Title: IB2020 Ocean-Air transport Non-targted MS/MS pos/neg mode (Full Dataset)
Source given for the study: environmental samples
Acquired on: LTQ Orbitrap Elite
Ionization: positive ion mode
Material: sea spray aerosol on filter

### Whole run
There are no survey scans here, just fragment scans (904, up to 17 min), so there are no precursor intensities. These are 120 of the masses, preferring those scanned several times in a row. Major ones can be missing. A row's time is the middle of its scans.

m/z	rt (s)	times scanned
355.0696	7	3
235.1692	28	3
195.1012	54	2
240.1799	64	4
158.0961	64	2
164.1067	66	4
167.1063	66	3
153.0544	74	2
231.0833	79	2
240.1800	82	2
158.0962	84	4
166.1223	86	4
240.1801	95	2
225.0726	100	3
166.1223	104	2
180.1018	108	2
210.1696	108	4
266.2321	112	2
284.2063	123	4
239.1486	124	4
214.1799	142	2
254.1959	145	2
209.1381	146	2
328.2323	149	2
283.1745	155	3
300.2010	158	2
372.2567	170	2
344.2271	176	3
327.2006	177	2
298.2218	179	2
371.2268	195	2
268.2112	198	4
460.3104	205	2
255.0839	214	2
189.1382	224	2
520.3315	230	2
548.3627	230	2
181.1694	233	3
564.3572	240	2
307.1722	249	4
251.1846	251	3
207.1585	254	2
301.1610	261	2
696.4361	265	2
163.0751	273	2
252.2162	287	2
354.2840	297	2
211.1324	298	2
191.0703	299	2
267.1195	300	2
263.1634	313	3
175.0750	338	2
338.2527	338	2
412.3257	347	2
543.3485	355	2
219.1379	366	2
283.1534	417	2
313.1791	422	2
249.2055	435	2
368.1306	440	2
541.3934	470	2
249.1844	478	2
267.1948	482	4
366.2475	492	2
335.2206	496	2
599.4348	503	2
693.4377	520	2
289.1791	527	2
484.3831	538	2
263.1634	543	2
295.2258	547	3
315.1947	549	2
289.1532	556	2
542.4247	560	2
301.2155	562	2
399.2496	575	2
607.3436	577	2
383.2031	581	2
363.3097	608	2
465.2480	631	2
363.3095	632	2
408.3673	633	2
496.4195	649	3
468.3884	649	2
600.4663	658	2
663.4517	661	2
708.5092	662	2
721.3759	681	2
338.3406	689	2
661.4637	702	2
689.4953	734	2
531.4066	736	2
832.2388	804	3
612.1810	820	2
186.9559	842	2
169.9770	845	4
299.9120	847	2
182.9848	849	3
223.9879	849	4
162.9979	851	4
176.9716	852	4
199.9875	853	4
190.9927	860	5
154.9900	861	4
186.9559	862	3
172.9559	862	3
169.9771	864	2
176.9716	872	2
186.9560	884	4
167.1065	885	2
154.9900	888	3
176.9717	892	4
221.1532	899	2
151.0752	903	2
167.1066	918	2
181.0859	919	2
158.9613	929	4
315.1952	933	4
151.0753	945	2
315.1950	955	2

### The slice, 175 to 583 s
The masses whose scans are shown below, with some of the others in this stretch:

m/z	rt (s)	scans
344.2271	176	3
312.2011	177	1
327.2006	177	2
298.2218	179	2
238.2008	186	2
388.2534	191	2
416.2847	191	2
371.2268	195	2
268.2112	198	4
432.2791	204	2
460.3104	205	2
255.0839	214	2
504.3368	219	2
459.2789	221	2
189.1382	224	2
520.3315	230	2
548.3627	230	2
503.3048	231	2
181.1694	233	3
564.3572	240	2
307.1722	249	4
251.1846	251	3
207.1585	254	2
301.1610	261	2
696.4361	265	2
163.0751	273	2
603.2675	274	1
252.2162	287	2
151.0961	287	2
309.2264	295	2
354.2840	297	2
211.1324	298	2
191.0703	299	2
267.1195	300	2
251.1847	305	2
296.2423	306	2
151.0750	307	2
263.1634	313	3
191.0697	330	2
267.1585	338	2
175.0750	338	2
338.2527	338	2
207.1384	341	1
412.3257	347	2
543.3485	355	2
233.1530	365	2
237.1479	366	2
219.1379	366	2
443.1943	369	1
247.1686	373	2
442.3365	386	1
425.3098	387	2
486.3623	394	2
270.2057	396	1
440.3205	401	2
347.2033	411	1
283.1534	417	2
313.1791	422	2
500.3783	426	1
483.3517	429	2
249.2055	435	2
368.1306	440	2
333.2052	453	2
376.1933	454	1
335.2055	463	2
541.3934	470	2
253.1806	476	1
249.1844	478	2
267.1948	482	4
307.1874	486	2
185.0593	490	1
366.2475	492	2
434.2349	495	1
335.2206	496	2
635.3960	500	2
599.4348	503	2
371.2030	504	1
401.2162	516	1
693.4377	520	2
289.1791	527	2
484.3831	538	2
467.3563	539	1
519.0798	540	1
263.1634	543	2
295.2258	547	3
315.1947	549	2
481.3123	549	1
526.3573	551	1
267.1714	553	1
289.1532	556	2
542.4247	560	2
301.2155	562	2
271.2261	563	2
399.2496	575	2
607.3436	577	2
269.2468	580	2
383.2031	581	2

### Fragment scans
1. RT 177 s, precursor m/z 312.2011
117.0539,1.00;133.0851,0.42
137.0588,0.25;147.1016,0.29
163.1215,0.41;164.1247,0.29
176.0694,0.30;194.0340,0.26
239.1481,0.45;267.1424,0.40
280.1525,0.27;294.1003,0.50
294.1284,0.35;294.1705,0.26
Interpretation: Ion formula probably C13H30NO7+. This scan alone may not settle the call.

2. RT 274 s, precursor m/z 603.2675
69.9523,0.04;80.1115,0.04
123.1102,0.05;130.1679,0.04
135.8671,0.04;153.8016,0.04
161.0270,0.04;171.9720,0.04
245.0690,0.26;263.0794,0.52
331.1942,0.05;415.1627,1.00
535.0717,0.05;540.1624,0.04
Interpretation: Candidate ion formulas, none certain: C25H49O12P2+ 0.24.

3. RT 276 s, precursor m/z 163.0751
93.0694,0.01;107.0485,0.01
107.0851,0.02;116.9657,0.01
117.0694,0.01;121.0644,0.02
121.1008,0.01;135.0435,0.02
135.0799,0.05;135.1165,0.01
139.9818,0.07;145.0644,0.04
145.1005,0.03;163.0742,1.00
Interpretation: The ion is C10H11O2+.
Annotated peaks: 93.0694 C7H9+; 107.0485 C7H7O+; 107.0851 C8H11+; 117.0694 C9H9+; 121.0644 C8H9O+; 135.0435 C8H7O2+; 135.0799 C9H11O+; 145.0644 C10H9O+; 163.0742 C10H11O2+ (precursor)

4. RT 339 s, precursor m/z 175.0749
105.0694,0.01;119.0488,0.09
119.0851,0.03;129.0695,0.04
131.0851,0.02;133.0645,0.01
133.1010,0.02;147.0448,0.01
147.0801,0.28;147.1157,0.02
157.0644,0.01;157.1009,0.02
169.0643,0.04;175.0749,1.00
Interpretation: The ion is C11H11O2+.
Annotated peaks: 105.0694 C8H9+; 119.0488 C8H7O+; 119.0851 C9H11+; 129.0695 C10H9+; 131.0851 C10H11+; 147.0801 C10H11O+; 175.0749 C11H11O2+ (precursor)

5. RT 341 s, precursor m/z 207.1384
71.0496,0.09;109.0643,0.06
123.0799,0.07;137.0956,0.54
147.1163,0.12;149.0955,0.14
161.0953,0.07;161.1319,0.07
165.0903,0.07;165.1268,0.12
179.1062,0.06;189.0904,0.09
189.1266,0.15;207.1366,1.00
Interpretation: Losses from the precursor: H2O to 189.1266, C2H2O to 165.1268, C2H6O to 161.0953, C2H4O2 to 147.1163. Small ions: 165.1268 C11H17O+, 165.0903 C10H13O2+, 161.1319 C12H17+, 149.0955 C10H13O+, 147.1163 C11H15+, 137.0956 C9H13O+, 123.0799 C8H11O+, 109.0643 C7H9O+.

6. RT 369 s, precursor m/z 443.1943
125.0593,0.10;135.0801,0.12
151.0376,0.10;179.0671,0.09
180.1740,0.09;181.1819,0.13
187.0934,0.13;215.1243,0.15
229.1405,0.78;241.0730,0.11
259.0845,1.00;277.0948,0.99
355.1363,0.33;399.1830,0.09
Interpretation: Small ions: 135.0801 C9H11O+, 125.0593 C7H9O2+.

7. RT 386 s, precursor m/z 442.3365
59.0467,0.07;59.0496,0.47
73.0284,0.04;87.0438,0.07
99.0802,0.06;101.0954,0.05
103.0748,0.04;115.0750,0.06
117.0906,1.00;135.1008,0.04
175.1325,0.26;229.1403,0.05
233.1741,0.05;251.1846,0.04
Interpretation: [M+NH4]+ of C21H44O8: PPG (7), CC(O)COC(C)COC(C)COC(C)COC(C)COC(C)COC(C)CO, or an isomer much like it. Class: Organooxygen compounds.
Annotated peaks: 59.0496 C3H7O+; 87.0438 C4H7O2+; 99.0802 C6H11O+; 101.0954 C6H13O+; 115.0750 C6H11O2+; 117.0906 C6H13O2+; 135.1008 C6H15O3+; 175.1325 C9H19O3+; 233.1741 C12H25O4+
Candidates for C21H44O8 [M+NH4]+, with the chance of each: PPG (7), CC(O)COC(C)COC(C)COC(C)COC(C)COC(C)COC(C)CO 0.50; CC(O)COCC(C)OCC(C)OCC(C)OCC(C)OCC(C)OCC(C)O 0.06; something else 0.44

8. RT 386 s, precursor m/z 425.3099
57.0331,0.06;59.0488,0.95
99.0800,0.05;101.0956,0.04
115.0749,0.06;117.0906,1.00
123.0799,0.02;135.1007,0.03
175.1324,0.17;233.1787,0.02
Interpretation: Elutes with scan 7, and the two masses fit one molecule, C21H44O8, as [M+NH4]+ there and [M+H]+ here. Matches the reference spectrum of PPG (7). Formula C21H44O8, ion [M+H]+, structure O(CC(C)OCC(C)OCC(C)O)C(C)COC(C)COC(C)COC(C)CO. Class: Organic oxygen compounds / Organooxygen compounds.
Annotated peaks: 57.0331 C3H5O+; 59.0488 C3H7O+; 99.0800 C6H11O+; 115.0749 C6H11O2+; 117.0906 C6H13O2+; 123.0799 C8H11O+; 175.1324 C9H19O3+

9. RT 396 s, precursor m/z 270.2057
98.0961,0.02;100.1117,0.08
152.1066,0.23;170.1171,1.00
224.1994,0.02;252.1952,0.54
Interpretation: Likely formula C15H27NO3 ([M+H]+, ion C15H28NO3+).
Annotated peaks: 100.1117 C6H14N+; 152.1066 C9H14NO+; 170.1171 C9H16NO2+; 252.1952 C15H26NO2+

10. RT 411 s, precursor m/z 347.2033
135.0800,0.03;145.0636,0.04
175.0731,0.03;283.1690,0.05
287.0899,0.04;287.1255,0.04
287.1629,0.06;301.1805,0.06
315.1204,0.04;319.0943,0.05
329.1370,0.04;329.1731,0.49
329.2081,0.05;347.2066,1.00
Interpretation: Ion formula probably C15H32NaO7+. This ion alone may not settle the call.

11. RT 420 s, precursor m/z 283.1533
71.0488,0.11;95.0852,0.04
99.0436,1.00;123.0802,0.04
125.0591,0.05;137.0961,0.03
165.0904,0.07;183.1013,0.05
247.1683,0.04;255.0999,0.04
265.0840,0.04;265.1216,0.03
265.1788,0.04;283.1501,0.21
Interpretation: The ion is C15H23O5+.
Annotated peaks: 71.0488 C4H7O+; 99.0436 C5H7O2+; 125.0591 C7H9O2+; 165.0904 C10H13O2+; 183.1013 C10H15O3+; 283.1501 C15H23O5+ (precursor)

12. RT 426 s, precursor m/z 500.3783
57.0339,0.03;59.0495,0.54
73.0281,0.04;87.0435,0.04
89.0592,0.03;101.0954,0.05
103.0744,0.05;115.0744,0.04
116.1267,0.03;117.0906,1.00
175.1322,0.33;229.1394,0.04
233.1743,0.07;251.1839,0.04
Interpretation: [M+NH4]+ of C24H50O9, probably PPG (8), CC(O)COC(C)COC(C)COC(C)COC(C)COC(C)COC(C)COC(C)CO. Class: Organooxygen compounds.
Annotated peaks: 59.0495 C3H7O+; 73.0281 C3H5O2+; 87.0435 C4H7O2+; 101.0954 C6H13O+; 103.0744 C5H11O2+ (piece *C(C)OCC(C)O); 115.0744 C6H11O2+; 117.0906 C6H13O2+; 175.1322 C9H19O3+; 233.1743 C12H25O4+; 251.1839 C12H27O5+
Candidates for C24H50O9 [M+NH4]+, with the chance of each: PPG (8), CC(O)COC(C)COC(C)COC(C)COC(C)COC(C)COC(C)COC(C)CO 0.70; CC(O)COC(C)COC(C)COC(C)COCC(C)OCC(C)OCC(C)OCC(C)O 0.06; something else 0.24

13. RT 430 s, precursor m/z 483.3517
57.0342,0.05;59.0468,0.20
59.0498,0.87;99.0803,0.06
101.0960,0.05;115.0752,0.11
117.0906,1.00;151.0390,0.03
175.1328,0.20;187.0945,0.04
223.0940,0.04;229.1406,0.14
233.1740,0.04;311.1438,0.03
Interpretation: Comes out with scan 12, and together they fit one molecule, C24H50O9, as [M+NH4]+ there and [M+H]+ here. Tentatively PPG (8), CC(O)COC(C)COC(C)COC(C)COC(C)COC(C)COC(C)COC(C)CO (C24H50O9, [M+H]+). Class: Organooxygen compounds.
Annotated peaks: 57.0342 C3H5O+; 59.0498 C3H7O+; 99.0803 C6H11O+; 101.0960 C6H13O+; 115.0752 C6H11O2+; 117.0906 C6H13O2+; 175.1328 C9H19O3+
Candidates for C24H50O9 [M+H]+, with the chance of each: PPG (8), CC(O)COC(C)COC(C)COC(C)COC(C)COC(C)COC(C)COC(C)CO 0.68; something else 0.32

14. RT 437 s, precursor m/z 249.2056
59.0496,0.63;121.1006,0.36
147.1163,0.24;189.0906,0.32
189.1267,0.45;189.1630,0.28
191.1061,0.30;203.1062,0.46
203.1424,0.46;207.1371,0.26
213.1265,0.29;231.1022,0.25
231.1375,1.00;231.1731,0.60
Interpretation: Ion formula probably C13H29O4+. This spectrum alone may not be enough to confirm it.

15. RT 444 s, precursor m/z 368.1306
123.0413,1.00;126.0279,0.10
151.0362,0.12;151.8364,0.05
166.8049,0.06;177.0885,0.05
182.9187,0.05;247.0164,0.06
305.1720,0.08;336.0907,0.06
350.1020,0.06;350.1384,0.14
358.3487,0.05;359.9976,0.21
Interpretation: Candidate ion formulas, none certain: C15H23NNaO8+ 0.14.

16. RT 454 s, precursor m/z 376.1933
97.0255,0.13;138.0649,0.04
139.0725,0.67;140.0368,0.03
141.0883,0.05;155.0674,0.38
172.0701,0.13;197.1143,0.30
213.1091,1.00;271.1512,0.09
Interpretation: Candidate ion formulas, none certain: C15H31NNaO8+ 0.41.

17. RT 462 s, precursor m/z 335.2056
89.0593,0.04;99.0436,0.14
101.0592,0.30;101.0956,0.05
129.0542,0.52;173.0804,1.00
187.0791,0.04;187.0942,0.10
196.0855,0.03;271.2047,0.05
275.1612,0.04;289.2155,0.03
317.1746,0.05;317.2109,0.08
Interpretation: Likely formula C16H30O7 ([M+H]+, ion C16H31O7+).
Annotated peaks: 99.0436 C5H7O2+; 101.0592 C5H9O2+; 101.0956 C6H13O+; 129.0542 C6H9O3+; 173.0804 C8H13O4+
Candidates for C16H30O7 [M+H]+, with the chance of each: 6-[2-[2-(2-butoxyethoxy)ethoxy]ethoxy]-6-oxohexanoic acid, CCCCOCCOCCOCCOC(=O)CCCCC(=O)O 0.43; 6-[2-(4,4-diethoxybutoxy)ethoxy]-6-oxohexanoic acid, CCOC(CCCOCCOC(=O)CCCCC(=O)O)OCC 0.04; something else 0.53

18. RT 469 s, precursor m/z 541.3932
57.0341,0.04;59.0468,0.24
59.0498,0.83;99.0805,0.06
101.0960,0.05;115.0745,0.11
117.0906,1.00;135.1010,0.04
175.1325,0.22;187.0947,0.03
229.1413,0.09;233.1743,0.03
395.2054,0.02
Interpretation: [M+H]+ of C27H56O10, probably PPG (9), CC(O)COC(C)COC(C)COC(C)COC(C)COC(C)COC(C)COC(C)COC(C)CO. Class: Organooxygen compounds.
Annotated peaks: 59.0498 C3H7O+; 99.0805 C6H11O+; 101.0960 C6H13O+; 115.0745 C6H11O2+; 117.0906 C6H13O2+; 135.1010 C6H15O3+; 175.1325 C9H19O3+
Candidates for C27H56O10 [M+H]+, with the chance of each: PPG (9), CC(O)COC(C)COC(C)COC(C)COC(C)COC(C)COC(C)COC(C)COC(C)CO 0.78; something else 0.22

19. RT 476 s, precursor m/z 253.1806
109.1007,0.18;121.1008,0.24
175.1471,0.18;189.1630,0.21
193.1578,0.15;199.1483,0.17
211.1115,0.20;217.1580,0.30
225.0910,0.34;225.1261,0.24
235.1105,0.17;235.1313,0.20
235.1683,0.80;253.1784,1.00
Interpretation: Ion formula probably C15H25O3+.
Annotated peaks: 109.1007 C8H13+; 121.1008 C9H13+; 175.1471 C13H19+; 189.1630 C14H21+; 193.1578 C13H21O+; 199.1483 C15H19+; 217.1580 C15H21O+; 235.1683 C15H23O2+; 253.1784 C15H25O3+ (precursor)

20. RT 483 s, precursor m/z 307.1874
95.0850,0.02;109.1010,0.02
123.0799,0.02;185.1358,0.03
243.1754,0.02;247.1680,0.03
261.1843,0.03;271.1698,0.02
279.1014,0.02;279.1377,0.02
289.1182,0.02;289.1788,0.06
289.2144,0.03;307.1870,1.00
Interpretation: The ion is C16H28NaO4+. This scan alone may not settle the call.

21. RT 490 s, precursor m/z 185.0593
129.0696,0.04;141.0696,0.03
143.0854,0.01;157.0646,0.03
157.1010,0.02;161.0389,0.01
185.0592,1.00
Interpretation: The ion is C12H9O2+.
Annotated peaks: 129.0696 C10H9+; 141.0696 C11H9+; 157.0646 C11H9O+; 185.0592 C12H9O2+ (precursor)

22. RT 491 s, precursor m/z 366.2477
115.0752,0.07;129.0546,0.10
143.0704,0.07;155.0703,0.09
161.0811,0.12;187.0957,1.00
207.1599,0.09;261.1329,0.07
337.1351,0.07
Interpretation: Likely formula C17H32O7 ([M+NH4]+, ion C17H36NO7+).
Annotated peaks: 115.0752 C6H11O2+; 129.0546 C6H9O3+; 143.0704 C7H11O3+; 155.0703 C8H11O3+; 161.0811 C7H13O4+; 187.0957 C9H15O4+

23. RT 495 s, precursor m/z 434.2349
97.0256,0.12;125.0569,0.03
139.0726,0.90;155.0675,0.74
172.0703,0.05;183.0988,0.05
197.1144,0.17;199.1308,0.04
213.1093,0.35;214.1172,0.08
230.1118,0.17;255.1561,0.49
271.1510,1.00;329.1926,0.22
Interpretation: Ion formula probably C18H37NNaO9+. This ion alone may not settle the call.
Annotated peaks: 97.0256 C3H6NaO2+; 139.0726 C6H12NaO2+; 155.0675 C6H12NaO3+; 183.0988 C8H16NaO3+; 197.1144 C9H18NaO3+; 213.1093 C9H18NaO4+; 255.1561 C12H24NaO4+; 271.1510 C12H24NaO5+; 329.1926 C15H30NaO6+

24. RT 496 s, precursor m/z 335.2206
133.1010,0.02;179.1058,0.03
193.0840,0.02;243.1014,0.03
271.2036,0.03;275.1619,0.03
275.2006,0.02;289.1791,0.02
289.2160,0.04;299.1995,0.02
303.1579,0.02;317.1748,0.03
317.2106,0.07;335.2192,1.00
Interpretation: Tentatively C=CC1(C)CC(O)C2(CCC3C(C)(C(=O)O)CCCC3(C)C2=O)C1 (C20H30O4, [M+H]+).
Annotated peaks: 133.1010 C10H13+; 179.1058 C11H15O2+; 289.1791 C18H25O3+; 289.2160 C19H29O2+; 299.1995 C20H27O2+; 317.2106 C20H29O3+; 335.2192 C20H31O4+ (precursor)
Candidates for C20H30O4 [M+H]+, with the chance of each: C=CC1(C)CC(O)C2(CCC3C(C)(C(=O)O)CCCC3(C)C2=O)C1 0.55; CC1(C(=O)O)CCCC2(C)C3CCC4CC3(CCC12)CC4C(=O)O 0.10; Agathic acid, C=C1CCC2C(C)(C(=O)O)CCCC2(C)C1CCC(C)=CC(=O)O 0.09; CC(C)C1=CC23CCC4C(C)(C(=O)O)CCCC4(C)C2CC1OO3 0.06; something else 0.20

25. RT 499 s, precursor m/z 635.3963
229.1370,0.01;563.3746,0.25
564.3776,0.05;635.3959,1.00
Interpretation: Likely formula C30H60O12 ([M+Na]+, ion C30H60NaO12+). This ion alone may not settle the call.
Annotated peaks: 563.3746 C27H56NaO10+; 635.3959 C30H60NaO12+ (precursor)

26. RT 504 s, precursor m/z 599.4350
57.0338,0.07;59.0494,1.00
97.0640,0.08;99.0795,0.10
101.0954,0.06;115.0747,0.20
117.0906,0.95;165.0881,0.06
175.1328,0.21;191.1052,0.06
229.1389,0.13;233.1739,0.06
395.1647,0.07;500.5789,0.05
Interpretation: Tentatively PPG (10), CC(O)COC(C)COC(C)COC(C)COC(C)COC(C)COC(C)COC(C)COC(C)COC(C)CO (C30H62O11, [M+H]+). Class: Organooxygen compounds.
Annotated peaks: 57.0338 C3H5O+; 59.0494 C3H7O+; 97.0640 C6H9O+; 99.0795 C6H11O+; 101.0954 C6H13O+; 115.0747 C6H11O2+; 117.0906 C6H13O2+; 175.1328 C9H19O3+; 191.1052 C12H15O2+; 233.1739 C12H25O4+
Candidates for C30H62O11 [M+H]+, with the chance of each: PPG (10), CC(O)COC(C)COC(C)COC(C)COC(C)COC(C)COC(C)COC(C)COC(C)COC(C)CO 0.55; something else 0.45

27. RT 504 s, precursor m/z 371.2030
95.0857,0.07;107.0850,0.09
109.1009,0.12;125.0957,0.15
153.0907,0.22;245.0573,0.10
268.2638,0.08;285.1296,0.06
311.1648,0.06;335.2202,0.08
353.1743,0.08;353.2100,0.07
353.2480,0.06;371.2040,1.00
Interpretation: Likely formula C17H32O7 ([M+Na]+, ion C17H32NaO7+). This ion alone may not settle the call.
Annotated peaks: 95.0857 C7H11+; 107.0850 C8H11+; 109.1009 C8H13+; 125.0957 C8H13O+; 153.0907 C9H13O2+; 285.1296 C12H22NaO6+; 371.2040 C17H32NaO7+ (precursor)

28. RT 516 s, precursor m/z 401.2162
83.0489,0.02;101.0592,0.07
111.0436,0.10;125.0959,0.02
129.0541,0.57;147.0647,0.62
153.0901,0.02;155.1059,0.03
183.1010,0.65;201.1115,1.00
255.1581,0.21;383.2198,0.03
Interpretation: The ion is C20H33O8+. Class: Carboxylic acids and derivatives.
Annotated peaks: 101.0592 C5H9O2+; 111.0436 C6H7O2+; 129.0541 C6H9O3+; 147.0647 C6H11O4+; 183.1010 C10H15O3+; 201.1115 C10H17O4+; 255.1581 C14H23O4+

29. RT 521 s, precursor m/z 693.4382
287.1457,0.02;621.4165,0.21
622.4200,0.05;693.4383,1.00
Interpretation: Likely formula C33H66O13 ([M+Na]+, ion C33H66NaO13+). This ion alone may not settle the call.
Annotated peaks: 287.1457 C12H24NaO6+; 621.4165 C30H62NaO11+; 693.4383 C33H66NaO13+ (precursor)

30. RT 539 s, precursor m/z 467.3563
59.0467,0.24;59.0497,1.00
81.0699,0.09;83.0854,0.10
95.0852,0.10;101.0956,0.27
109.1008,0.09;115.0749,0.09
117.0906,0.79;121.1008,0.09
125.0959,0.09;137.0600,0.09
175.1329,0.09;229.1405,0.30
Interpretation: The ion is C24H51O8+. This ion alone may not settle the call.
Annotated peaks: 59.0497 C3H7O+; 81.0699 C6H9+; 83.0854 C6H11+; 95.0852 C7H11+; 101.0956 C6H13O+; 109.1008 C8H13+; 115.0749 C6H11O2+; 117.0906 C6H13O2+; 121.1008 C9H13+; 125.0959 C8H13O+; 137.0600 C8H9O2+; 175.1329 C9H19O3+

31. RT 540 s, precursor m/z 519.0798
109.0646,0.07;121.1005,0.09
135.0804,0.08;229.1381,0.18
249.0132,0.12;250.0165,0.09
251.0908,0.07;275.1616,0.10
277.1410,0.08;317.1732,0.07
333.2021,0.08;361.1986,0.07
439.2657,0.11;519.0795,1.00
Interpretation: Small ions: 135.0804 C9H11O+, 121.1005 C9H13+, 109.0646 C7H9O+.

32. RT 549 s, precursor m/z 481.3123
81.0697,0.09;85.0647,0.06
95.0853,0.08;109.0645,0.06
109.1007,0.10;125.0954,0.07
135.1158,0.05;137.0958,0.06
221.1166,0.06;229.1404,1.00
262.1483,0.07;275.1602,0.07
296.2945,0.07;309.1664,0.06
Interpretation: Candidate ion formulas, none certain: C25H46NaO7+ 0.18. Small ions: 137.0958 C9H13O+, 125.0954 C8H13O+, 109.1007 C8H13+, 109.0645 C7H9O+, 95.0853 C7H11+, 85.0647 C5H9O+, 81.0697 C6H9+.

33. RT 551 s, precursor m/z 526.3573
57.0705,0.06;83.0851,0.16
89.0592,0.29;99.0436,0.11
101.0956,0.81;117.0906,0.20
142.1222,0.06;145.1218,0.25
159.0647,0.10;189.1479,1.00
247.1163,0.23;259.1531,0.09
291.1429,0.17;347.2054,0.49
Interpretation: Likely formula C25H48O10 ([M+NH4]+, ion C25H52NO10+).
Annotated peaks: 57.0705 C4H9+; 83.0851 C6H11+; 89.0592 C4H9O2+; 99.0436 C5H7O2+; 101.0956 C6H13O+; 117.0906 C6H13O2+; 145.1218 C8H17O2+; 159.0647 C7H11O4+; 189.1479 C10H21O3+; 247.1163 C11H19O6+; 259.1531 C13H23O5+
Candidates for C25H48O10 [M+NH4]+, with the chance of each: bis[2-[2-(2-butoxyethoxy)ethoxy]ethyl] pentanedioate, CCCCOCCOCCOCCOC(=O)CCCC(=O)OCCOCCOCCOCCCC 0.34; CCCCOCCOCCOCCOC(=O)CCC(CCOCCOCCOCCCC)C(=O)O 0.03; something else 0.63

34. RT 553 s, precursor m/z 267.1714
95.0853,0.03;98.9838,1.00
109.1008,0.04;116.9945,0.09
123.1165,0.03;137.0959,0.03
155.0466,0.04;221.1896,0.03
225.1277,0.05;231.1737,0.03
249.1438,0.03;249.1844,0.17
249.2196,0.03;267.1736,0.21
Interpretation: [M+H]+ of C12H27O4P, probably Tributyl phosphate, CCCCOP(=O)(OCCCC)OCCCC. Class: Organic phosphoric acids and derivatives.
Annotated peaks: 98.9838 H4O4P+; 155.0466 C4H12O4P+; 267.1736 C12H28O4P+ (precursor)
Candidates for C12H27O4P [M+H]+, with the chance of each: Tributyl phosphate, CCCCOP(=O)(OCCCC)OCCCC 0.82; something else 0.18

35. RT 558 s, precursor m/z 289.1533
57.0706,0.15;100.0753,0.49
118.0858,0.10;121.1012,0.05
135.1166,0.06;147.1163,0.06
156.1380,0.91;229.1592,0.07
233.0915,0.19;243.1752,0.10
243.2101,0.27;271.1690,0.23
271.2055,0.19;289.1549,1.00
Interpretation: Comes out with scan 34, and together they fit one molecule, C12H27O4P, as [M+H]+ there and [M+Na]+ here. Going by this scan only: Candidate ion formulas, none certain: C16H21N2O3+ 0.09. Losses from the precursor: C4H8 to 233.0915. Small ions: 156.1380 C9H18NO+, 147.1163 C11H15+, 135.1166 C10H15+, 121.1012 C9H13+, 118.0858 C5H12NO2+, 100.0753 C5H10NO+.

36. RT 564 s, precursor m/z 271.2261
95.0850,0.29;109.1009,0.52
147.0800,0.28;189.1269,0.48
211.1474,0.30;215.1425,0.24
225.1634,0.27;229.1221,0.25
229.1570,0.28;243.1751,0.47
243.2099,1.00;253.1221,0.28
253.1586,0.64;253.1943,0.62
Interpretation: Ion formula probably C16H31O3+. This scan alone may not settle the call.

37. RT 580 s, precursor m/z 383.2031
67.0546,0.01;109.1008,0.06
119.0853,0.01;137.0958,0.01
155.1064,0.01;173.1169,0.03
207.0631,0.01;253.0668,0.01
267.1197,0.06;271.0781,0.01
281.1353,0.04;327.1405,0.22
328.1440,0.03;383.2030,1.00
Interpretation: [M+Na]+ of C18H32O7, probably Tributyl citrate, CCCCOC(=O)CC(O)(CC(=O)OCCCC)C(=O)OCCCC. Class: Carboxylic acids and derivatives.
Annotated peaks: 109.1008 C8H13+; 155.1064 C9H15O2+; 173.1169 C9H17O3+; 267.1197 C12H20NaO5+; 271.0781 C10H16NaO7+; 281.1353 C13H22NaO5+; 327.1405 C14H24NaO7+; 383.2030 C18H32NaO7+ (precursor)
Candidates for C18H32O7 [M+Na]+, with the chance of each: Tributyl citrate, CCCCOC(=O)CC(O)(CC(=O)OCCCC)C(=O)OCCCC 0.85; tris(2-methylpropyl) 2-hydroxypropane-1,2,3-tricarboxylate, CC(C)COC(=O)CC(O)(CC(=O)OCC(C)C)C(=O)OCC(C)C 0.06; something else 0.09

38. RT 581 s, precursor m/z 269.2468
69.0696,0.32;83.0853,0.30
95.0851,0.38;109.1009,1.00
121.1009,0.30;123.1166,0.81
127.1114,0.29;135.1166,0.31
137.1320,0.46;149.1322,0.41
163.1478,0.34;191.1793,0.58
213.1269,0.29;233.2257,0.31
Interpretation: Likely formula C17H32O2 ([M+H]+, ion C17H33O2+).
Annotated peaks: 69.0696 C5H9+; 83.0853 C6H11+; 95.0851 C7H11+; 109.1009 C8H13+; 121.1009 C9H13+; 123.1166 C9H15+; 127.1114 C8H15O+; 135.1166 C10H15+; 137.1320 C10H17+; 191.1793 C14H23+; 233.2257 C17H29+
Candidates for C17H32O2 [M+H]+, with the chance of each: CC(O)CC1C(C)(O)CCC2C(C)(C)CCCC21C 0.12; CC1CC(C)(C)C2CCC(C)(O)C(CCO)C2(C)C1 0.03; something else 0.85

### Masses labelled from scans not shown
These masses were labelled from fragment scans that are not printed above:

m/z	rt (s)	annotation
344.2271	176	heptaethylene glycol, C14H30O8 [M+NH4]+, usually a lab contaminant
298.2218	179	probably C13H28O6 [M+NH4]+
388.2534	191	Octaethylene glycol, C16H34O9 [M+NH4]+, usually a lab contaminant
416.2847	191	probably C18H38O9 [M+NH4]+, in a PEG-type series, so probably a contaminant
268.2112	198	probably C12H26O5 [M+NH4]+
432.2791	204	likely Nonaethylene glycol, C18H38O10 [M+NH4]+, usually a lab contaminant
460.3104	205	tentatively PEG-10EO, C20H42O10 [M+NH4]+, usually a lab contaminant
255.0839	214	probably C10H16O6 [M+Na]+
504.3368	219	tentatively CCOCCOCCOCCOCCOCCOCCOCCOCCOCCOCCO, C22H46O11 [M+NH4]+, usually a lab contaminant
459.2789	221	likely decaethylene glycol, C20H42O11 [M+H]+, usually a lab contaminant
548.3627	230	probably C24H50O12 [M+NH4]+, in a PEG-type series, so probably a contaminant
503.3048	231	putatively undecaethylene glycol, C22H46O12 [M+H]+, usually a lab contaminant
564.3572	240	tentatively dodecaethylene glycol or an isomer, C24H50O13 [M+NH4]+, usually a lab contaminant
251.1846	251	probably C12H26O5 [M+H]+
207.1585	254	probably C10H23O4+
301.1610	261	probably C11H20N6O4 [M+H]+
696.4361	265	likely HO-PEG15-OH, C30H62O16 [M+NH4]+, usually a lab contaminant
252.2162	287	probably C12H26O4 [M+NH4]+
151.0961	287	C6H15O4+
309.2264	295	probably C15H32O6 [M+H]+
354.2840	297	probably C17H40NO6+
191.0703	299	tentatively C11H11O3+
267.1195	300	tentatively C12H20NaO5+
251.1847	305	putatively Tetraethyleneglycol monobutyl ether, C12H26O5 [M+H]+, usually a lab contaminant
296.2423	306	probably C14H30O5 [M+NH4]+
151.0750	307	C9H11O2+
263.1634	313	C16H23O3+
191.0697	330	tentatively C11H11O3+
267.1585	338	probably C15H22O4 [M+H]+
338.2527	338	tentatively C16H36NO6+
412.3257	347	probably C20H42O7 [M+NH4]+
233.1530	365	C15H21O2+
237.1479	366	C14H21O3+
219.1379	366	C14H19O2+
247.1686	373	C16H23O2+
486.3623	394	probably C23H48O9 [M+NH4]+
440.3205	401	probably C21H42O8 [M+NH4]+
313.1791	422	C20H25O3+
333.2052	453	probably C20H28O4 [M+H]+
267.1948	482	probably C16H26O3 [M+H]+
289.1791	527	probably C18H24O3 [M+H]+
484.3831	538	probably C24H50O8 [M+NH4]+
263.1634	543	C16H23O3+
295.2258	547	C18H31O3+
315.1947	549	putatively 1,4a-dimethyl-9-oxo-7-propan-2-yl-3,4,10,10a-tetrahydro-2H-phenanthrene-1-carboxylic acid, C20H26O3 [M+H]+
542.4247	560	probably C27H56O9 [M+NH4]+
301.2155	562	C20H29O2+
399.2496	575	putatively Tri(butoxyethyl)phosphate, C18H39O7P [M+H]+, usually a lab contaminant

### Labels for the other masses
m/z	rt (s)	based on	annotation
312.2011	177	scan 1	tentatively C13H30NO7+
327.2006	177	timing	probably [M+H]+ of the molecule that gives 344.2271 (heptaethylene glycol), usually a lab contaminant
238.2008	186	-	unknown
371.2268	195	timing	probably [M+H]+ of the molecule that gives 388.2534 (Octaethylene glycol), usually a lab contaminant
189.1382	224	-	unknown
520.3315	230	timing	probably [M+NH4]+ of the molecule that gives 503.3048 (putatively undecaethylene glycol), usually a lab contaminant
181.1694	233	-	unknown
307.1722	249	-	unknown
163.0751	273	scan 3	C10H11O2+
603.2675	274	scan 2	unknown
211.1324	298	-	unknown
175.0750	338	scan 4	C11H11O2+
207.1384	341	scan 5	unknown
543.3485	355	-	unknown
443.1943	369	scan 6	unknown
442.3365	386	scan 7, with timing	probably [M+NH4]+ of the molecule that gives 425.3098 (putatively PPG (7)), usually a lab contaminant
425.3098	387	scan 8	putatively PPG (7), C21H44O8 [M+H]+, usually a lab contaminant
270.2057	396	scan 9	probably C15H27NO3 [M+H]+
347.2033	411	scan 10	tentatively C15H32NaO7+
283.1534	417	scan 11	C15H23O5+
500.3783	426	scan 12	likely PPG (8), C24H50O9 [M+NH4]+, usually a lab contaminant
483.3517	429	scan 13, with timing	probably [M+H]+ of the molecule that gives 500.3783 (likely PPG (8)), usually a lab contaminant
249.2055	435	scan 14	tentatively C13H29O4+
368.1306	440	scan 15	unknown
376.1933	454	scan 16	unknown
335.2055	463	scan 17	probably C16H30O7 [M+H]+
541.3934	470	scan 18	likely PPG (9), C27H56O10 [M+H]+, usually a lab contaminant
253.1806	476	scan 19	tentatively C15H25O3+
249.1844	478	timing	probably [M+H-H2O]+ of the molecule that gives 267.1948 (C16H26O3)
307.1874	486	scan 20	probably C16H28NaO4+
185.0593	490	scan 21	C12H9O2+
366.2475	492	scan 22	probably C17H32O7 [M+NH4]+
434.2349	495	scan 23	tentatively C18H37NNaO9+
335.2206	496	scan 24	tentatively C=CC1(C)CC(O)C2(CCC3C(C)(C(=O)O)CCCC3(C)C2=O)C1, C20H30O4 [M+H]+
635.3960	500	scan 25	probably C30H60O12 [M+Na]+
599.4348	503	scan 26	tentatively PPG (10), C30H62O11 [M+H]+, usually a lab contaminant
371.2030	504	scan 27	probably C17H32O7 [M+Na]+
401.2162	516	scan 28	C20H33O8+
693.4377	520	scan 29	probably C33H66O13 [M+Na]+
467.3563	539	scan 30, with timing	probably [M+H]+ of the molecule that gives 484.3831 (C24H50O8)
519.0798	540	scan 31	unknown
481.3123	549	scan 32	unknown
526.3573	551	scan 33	probably C25H48O10 [M+NH4]+
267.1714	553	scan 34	likely Tributyl phosphate, C12H27O4P [M+H]+, usually a lab contaminant
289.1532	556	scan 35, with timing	probably [M+Na]+ of the molecule that gives 267.1714 (likely Tributyl phosphate), usually a lab contaminant
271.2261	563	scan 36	tentatively C16H31O3+
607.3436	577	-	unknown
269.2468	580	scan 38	probably C17H32O2 [M+H]+
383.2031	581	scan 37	likely Tributyl citrate, C18H32O7 [M+Na]+, usually a lab contaminant

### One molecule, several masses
- At 176 s, 2 masses probably come from one molecule, heptaethylene glycol (C14H30O8), usually a lab contaminant: 344.2271 [M+NH4]+ and 327.2006 [M+H]+.
- At 191 s, 2 masses probably come from one molecule, Octaethylene glycol (C16H34O9), usually a lab contaminant: 388.2534 [M+NH4]+ and 371.2268 [M+H]+.
- At 231 s, 2 masses probably come from one molecule, putatively undecaethylene glycol (C22H46O12), usually a lab contaminant: 503.3048 [M+H]+ and 520.3315 [M+NH4]+.
- At 387 s, 2 masses probably come from one molecule, putatively PPG (7) (C21H44O8), usually a lab contaminant: 425.3098 [M+H]+ and 442.3365 [M+NH4]+.
- At 426 s, 2 masses probably come from one molecule, likely PPG (8) (C24H50O9), usually a lab contaminant: 500.3783 [M+NH4]+ and 483.3517 [M+H]+.
- At 482 s, 2 masses probably come from one molecule, C16H26O3: 267.1948 [M+H]+ and 249.1844 [M+H-H2O]+.
- At 538 s, 2 masses probably come from one molecule, C24H50O8: 484.3831 [M+NH4]+ and 467.3563 [M+H]+.
- At 553 s, 2 masses probably come from one molecule, likely Tributyl phosphate (C12H27O4P), usually a lab contaminant: 267.1714 [M+H]+ and 289.1532 [M+Na]+.